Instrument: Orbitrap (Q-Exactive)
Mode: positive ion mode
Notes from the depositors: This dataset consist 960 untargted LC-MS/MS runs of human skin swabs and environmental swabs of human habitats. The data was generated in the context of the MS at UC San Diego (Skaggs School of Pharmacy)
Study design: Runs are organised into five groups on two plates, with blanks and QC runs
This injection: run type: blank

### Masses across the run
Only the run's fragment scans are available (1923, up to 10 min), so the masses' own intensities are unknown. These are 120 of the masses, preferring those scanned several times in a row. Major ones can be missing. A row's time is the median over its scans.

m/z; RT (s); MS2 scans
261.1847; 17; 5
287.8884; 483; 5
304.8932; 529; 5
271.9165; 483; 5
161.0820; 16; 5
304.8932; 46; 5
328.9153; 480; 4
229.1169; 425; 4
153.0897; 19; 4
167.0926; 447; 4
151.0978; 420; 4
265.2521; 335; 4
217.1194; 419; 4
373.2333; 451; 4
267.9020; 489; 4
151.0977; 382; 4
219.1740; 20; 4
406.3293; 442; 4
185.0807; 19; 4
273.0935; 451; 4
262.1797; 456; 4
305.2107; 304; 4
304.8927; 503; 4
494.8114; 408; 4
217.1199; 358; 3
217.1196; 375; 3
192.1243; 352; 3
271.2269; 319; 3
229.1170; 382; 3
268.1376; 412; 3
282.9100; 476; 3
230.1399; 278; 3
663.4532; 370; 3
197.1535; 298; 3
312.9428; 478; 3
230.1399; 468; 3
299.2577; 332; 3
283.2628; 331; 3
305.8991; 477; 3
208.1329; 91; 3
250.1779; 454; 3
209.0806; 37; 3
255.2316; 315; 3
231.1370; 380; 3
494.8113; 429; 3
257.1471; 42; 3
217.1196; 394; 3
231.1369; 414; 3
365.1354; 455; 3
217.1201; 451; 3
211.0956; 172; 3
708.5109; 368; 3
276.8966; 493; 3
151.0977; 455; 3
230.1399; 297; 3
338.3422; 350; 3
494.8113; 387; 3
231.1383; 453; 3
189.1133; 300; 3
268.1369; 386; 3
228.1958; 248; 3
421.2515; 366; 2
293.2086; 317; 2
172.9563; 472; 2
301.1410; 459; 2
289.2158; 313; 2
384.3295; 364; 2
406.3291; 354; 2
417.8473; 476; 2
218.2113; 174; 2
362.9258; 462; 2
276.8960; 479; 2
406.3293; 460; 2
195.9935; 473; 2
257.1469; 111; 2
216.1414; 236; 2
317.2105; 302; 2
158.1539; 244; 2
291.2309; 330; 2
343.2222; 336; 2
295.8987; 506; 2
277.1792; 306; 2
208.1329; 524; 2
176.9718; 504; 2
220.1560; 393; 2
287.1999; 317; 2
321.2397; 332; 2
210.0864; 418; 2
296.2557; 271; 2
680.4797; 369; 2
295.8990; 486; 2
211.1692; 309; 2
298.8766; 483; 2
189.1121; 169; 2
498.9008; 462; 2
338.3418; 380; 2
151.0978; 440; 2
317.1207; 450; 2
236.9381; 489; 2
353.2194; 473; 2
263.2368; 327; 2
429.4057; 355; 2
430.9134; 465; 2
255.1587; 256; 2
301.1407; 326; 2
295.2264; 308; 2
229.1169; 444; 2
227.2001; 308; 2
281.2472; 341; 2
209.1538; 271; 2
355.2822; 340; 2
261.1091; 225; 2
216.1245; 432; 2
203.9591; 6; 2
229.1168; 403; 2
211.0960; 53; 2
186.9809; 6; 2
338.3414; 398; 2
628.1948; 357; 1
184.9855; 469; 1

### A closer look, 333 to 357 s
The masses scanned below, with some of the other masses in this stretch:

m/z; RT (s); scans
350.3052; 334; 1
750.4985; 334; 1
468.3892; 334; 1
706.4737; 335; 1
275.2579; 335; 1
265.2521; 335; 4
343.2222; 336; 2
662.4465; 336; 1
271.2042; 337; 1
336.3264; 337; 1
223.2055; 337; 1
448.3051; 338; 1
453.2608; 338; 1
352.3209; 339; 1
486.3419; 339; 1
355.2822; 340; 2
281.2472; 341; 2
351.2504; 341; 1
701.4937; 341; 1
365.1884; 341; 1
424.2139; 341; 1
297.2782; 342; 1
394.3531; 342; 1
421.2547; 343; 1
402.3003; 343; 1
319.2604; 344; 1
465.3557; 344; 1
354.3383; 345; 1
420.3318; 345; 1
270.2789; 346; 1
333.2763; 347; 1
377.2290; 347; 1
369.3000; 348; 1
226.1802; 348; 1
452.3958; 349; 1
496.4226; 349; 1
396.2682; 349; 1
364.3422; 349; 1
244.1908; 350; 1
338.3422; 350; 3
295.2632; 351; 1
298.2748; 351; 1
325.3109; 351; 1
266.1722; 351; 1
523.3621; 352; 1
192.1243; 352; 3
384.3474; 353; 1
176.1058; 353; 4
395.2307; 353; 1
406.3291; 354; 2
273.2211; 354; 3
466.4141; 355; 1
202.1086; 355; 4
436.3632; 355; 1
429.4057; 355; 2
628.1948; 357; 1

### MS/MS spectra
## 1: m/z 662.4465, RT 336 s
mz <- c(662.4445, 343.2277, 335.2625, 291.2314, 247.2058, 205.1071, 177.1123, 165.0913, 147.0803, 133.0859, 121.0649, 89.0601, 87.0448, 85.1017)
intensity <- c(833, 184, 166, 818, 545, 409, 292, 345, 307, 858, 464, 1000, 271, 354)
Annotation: Level 3: related to the [M+NH4]+ ion of Nonoxynol-9, CCCCCCCCCc1ccc(OCCOCCOCCOCCOCCOCCOCCOCCOCCO)cc1, with +CO (+27.9949 Da). 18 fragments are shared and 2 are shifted. Formula C34H60O11, [M+NH4]+. The formula is firmer than the structure.

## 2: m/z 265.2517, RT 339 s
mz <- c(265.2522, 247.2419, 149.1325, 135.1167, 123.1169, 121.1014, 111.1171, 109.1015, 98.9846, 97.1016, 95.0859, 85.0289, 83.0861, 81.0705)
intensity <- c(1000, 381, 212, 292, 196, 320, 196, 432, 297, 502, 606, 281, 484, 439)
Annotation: The ion is C18H33O+. (p = 1.00)

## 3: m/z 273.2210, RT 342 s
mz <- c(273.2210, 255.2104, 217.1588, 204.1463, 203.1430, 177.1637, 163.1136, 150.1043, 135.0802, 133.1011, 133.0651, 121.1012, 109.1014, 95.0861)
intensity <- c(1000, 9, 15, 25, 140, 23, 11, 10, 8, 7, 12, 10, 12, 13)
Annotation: Ion C19H29O+, likely [M+H]+ of C19H28O; structure open. (p = 0.92)

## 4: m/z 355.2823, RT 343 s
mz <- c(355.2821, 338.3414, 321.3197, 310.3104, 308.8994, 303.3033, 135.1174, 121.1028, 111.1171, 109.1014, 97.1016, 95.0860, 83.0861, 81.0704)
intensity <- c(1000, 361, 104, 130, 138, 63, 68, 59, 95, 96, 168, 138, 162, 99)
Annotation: By mass alone: 109.1014 C8H13+, 97.1016 C7H13+, 95.0860 C7H11+, 83.0861 C6H11+, 81.0704 C6H9+. Formula: undetermined. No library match.

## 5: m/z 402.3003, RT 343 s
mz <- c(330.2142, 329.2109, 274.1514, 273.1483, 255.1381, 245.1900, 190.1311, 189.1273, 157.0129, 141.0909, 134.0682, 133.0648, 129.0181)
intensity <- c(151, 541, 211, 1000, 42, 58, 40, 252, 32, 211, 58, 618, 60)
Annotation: Candidate ion formulas, none certain: C25H40NO3+ 0.86. Top candidate: [M+H]+ of C25H39NO3. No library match.

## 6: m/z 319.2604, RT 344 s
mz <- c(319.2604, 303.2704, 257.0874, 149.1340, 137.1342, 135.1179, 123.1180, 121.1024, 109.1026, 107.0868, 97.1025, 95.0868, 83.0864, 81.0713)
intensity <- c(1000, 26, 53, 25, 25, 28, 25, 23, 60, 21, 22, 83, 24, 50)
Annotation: Best ion formula, uncertain: C19H36NaO2+.

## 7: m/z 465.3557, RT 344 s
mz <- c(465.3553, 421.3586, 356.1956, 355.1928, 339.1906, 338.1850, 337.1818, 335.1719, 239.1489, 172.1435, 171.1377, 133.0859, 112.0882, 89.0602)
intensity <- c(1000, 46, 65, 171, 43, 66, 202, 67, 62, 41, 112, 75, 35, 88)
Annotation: By mass alone: 89.0602 C4H9O2+. Commonly read as 89.0602 (polyethylene glycol unit), though other structures fit. Formula: undetermined. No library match.

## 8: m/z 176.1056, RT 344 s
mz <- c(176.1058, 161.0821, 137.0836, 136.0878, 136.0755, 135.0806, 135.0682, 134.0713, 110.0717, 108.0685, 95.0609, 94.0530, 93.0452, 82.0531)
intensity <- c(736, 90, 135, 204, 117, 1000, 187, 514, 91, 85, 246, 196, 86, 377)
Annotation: By mass alone: 134.0713 C7H8N3+, 110.0717 C5H8N3+. Formula: undetermined. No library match.

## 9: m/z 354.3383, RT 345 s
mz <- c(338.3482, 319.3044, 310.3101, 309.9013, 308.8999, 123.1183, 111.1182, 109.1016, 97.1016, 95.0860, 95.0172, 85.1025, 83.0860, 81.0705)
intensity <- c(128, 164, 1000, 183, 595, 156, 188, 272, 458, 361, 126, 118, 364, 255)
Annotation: By mass alone: 109.1016 C8H13+, 97.1016 C7H13+, 95.0860 C7H11+, 83.0860 C6H11+, 81.0705 C6H9+. Formula: undetermined. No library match.

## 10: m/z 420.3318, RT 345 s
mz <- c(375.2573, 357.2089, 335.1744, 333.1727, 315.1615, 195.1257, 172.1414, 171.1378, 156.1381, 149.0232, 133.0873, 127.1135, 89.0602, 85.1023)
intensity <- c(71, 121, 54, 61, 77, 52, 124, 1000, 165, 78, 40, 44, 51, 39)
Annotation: Ion C22H46NO6+, likely [M+NH4]+ of C22H42O6; structure open. (p = 0.85).
Structure candidates for C22H42O6 [M+NH4]+, most likely first:
- 2-[2-(2-octanoyloxyethoxy)ethoxy]ethyl octanoate, CCCCCCCC(=O)OCCOCCOCCOC(=O)CCCCCCC: 0.18
- Triethylene glycol bis(2-ethylhexanoate), CCCCC(CC)C(=O)OCCOCCOCCOC(=O)C(CC)CCCC: 0.05
- Span 40, CCCCCCCCCCCCCCCC(=O)OCC(O)C1OCC(O)C1O: 0.04
- none of these: 0.73

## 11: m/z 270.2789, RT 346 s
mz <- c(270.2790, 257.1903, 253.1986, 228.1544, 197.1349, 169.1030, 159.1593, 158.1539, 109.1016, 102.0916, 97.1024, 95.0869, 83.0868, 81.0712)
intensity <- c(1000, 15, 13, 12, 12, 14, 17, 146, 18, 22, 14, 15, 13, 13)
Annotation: Ion C17H36NO+, likely [M+H]+ of C17H35NO; structure open. (p = 0.89).
Structure candidates for C17H35NO [M+H]+, most likely first:
- N-octylnonanamide, CCCCCCCCNC(=O)CCCCCCCC: 0.27
- 7-methyl-N-octyloctanamide, CCCCCCCCNC(=O)CCCCCC(C)C: 0.04
- none of these: 0.69

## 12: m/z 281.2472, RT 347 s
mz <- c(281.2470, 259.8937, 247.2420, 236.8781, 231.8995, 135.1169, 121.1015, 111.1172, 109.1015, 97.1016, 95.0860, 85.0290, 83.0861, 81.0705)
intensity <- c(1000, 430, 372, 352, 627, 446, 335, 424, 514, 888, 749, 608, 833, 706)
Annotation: The ion is C18H33O2+. (p = 1.00)

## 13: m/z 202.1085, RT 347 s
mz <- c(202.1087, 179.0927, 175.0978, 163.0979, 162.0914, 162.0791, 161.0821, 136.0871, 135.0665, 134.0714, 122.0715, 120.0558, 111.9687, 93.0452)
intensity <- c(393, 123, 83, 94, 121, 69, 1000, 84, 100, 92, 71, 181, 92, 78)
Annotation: The ion is C10H12N5+. (p = 0.99)

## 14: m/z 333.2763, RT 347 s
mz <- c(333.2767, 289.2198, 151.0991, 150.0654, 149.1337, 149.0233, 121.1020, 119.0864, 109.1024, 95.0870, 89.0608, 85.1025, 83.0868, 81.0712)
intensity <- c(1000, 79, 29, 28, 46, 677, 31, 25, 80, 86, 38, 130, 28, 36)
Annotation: The ion is C20H38NaO2+. Another ion of the same compound would help confirm this.

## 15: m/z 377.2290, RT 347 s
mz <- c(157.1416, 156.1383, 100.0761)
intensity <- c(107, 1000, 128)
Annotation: By mass alone: 100.0761 C5H10NO+. Candidate ion formulas, none certain: C17H33N2O7+ 0.12. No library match.

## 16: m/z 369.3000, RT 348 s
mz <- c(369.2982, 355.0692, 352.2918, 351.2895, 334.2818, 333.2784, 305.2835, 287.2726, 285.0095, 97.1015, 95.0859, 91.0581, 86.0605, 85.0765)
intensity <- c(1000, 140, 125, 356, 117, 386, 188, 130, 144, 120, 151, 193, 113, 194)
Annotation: Neutral losses: H2O to 351.2895. By mass alone: 97.1015 C7H13+, 95.0859 C7H11+, 86.0605 C4H8NO+, 85.0765 C4H9N2+. Formula: undetermined. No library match.

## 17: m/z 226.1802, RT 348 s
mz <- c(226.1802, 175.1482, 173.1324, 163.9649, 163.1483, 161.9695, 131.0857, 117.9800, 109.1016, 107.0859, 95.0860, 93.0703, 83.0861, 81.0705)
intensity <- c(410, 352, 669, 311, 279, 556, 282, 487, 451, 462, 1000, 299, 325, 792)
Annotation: The ion is C13H24NO2+. A better scan would help confirm this. (p = 0.93)

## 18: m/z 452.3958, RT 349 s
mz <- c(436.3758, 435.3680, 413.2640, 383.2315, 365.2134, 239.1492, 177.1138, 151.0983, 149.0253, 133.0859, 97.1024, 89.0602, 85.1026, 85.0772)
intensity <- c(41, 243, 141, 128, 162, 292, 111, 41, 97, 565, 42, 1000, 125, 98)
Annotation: Tentatively CCCCCCCCCCCCCCOCCOCCOCCOCCOCCO or a related isomer (C24H50O6, [M+NH4]+). (p = 0.55) Class: Organooxygen compounds.

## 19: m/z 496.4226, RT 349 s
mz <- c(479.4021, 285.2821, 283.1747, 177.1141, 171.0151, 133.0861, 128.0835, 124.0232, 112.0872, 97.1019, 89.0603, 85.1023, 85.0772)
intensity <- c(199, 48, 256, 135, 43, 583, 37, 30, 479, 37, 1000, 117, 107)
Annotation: Ion C26H58NO7+, likely [M+NH4]+ of C26H54O7; structure open. A better scan would help confirm this. (p = 0.77).
Structure candidates for C26H54O7 [M+NH4]+, most likely first:
- 3,6,9,12,15,18-Hexaoxadotriacontan-1-ol, CCCCCCCCCCCCCCOCCOCCOCCOCCOCCOCCO: 0.25
- CCCCCCCCCCCCC(C)OCCOCCOCCOCCOCCOCCO (in silico): 0.05
- none of these: 0.70

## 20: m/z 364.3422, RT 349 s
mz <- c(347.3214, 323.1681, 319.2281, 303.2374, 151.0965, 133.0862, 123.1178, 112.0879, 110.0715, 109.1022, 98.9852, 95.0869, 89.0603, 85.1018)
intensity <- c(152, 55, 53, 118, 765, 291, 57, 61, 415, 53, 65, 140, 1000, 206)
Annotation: Tentatively 2-[2-(2-tetradecoxyethoxy)ethoxy]ethanol, CCCCCCCCCCCCCCOCCOCCOCCO or a related isomer (C20H42O4, [M+NH4]+). (p = 0.57)

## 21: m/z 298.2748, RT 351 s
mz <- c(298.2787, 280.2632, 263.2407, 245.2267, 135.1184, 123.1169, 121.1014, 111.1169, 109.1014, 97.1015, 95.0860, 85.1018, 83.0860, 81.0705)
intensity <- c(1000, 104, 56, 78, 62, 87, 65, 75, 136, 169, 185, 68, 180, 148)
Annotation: By mass alone: 109.1014 C8H13+, 97.1015 C7H13+, 95.0860 C7H11+, 83.0860 C6H11+, 81.0705 C6H9+. Candidate ion formulas, none certain: C18H36NO2+ 0.86. Top candidate: [M+H]+ of C18H35NO2. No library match.

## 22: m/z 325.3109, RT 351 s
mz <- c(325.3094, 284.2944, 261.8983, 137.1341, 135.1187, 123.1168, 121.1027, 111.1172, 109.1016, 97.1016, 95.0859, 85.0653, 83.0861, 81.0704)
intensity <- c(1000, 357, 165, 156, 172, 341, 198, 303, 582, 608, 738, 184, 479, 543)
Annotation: Ion C21H41O2+, likely [M+H]+ of C21H40O2; structure open. (p = 0.75)

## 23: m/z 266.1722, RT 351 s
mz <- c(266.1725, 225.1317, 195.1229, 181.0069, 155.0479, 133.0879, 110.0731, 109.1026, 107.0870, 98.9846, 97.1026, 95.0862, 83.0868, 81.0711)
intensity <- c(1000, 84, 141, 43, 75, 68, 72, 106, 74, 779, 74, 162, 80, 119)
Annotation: Best ion formula, uncertain: C13H25NNaO3+. Another ion of the same compound would help confirm this. (p = 0.89)

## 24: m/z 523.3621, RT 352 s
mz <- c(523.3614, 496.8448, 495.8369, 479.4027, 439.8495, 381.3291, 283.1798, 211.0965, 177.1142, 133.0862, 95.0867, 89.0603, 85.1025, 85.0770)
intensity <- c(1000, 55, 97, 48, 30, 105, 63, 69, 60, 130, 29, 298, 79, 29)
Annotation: Best ion formula, uncertain: C28H52NaO7+. Another ion of the same compound would help confirm this.

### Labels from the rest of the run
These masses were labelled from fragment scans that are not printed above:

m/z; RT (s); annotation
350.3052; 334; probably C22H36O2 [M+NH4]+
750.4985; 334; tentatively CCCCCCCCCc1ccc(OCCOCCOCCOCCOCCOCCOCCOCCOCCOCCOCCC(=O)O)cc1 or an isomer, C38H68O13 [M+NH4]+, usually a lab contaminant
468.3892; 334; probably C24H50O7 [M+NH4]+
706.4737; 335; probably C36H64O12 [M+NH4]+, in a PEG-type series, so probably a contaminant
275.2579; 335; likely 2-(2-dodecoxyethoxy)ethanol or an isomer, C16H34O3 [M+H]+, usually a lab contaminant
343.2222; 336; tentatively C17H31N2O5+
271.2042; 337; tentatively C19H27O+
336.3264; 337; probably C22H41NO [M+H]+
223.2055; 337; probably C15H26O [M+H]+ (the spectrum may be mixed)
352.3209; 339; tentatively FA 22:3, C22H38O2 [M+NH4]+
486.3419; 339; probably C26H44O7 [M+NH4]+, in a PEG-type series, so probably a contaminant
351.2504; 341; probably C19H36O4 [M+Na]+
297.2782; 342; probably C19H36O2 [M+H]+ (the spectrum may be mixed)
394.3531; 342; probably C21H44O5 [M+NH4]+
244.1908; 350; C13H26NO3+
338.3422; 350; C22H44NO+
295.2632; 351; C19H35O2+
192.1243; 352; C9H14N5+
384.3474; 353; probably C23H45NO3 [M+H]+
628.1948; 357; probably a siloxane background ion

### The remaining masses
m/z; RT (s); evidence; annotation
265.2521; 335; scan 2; C18H33O+
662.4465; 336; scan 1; probably C34H60O11 [M+NH4]+, in a PEG-type series, so probably a contaminant
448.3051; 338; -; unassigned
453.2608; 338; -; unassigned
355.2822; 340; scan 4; unassigned
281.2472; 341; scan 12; C18H33O2+
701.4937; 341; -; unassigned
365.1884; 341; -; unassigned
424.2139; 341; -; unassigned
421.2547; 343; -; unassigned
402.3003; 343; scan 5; unassigned
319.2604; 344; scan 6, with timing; probably [M+Na]+ of the molecule that gives 297.2782 (C19H36O2)
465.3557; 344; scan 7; unassigned
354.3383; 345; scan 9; unassigned
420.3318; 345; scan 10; probably C22H42O6 [M+NH4]+
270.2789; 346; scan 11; probably C17H35NO [M+H]+
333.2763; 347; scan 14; probably C20H38NaO2+
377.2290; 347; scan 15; unassigned
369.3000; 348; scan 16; unassigned
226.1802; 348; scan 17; probably C13H24NO2+
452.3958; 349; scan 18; tentatively CCCCCCCCCCCCCCOCCOCCOCCOCCOCCO or an isomer, C24H50O6 [M+NH4]+, usually a lab contaminant
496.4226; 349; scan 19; probably C26H54O7 [M+NH4]+
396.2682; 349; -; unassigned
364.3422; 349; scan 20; tentatively 2-[2-(2-tetradecoxyethoxy)ethoxy]ethanol or an isomer, C20H42O4 [M+NH4]+, usually a lab contaminant
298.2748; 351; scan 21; unassigned
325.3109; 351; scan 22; probably C21H40O2 [M+H]+
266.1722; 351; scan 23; tentatively C13H25NNaO3+
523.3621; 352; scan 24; tentatively C28H52NaO7+
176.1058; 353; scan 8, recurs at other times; unassigned (perhaps background, or a peak's tail)
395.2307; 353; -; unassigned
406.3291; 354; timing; probably [M+Na]+ of the molecule that gives 384.3474 (C23H45NO3)
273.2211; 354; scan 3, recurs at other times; probably C19H28O [M+H]+ (perhaps background, or a peak's tail)
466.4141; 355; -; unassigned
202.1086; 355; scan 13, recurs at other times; C10H12N5+ (perhaps background, or a peak's tail)
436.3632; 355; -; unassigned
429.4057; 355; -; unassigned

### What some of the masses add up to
- At 342 s, 2 masses probably come from one molecule, C19H36O2: 297.2782 [M+H]+ and 319.2604 [M+Na]+.
- At 353 s, 2 masses probably come from one molecule, C23H45NO3: 384.3474 [M+H]+ and 406.3291 [M+Na]+.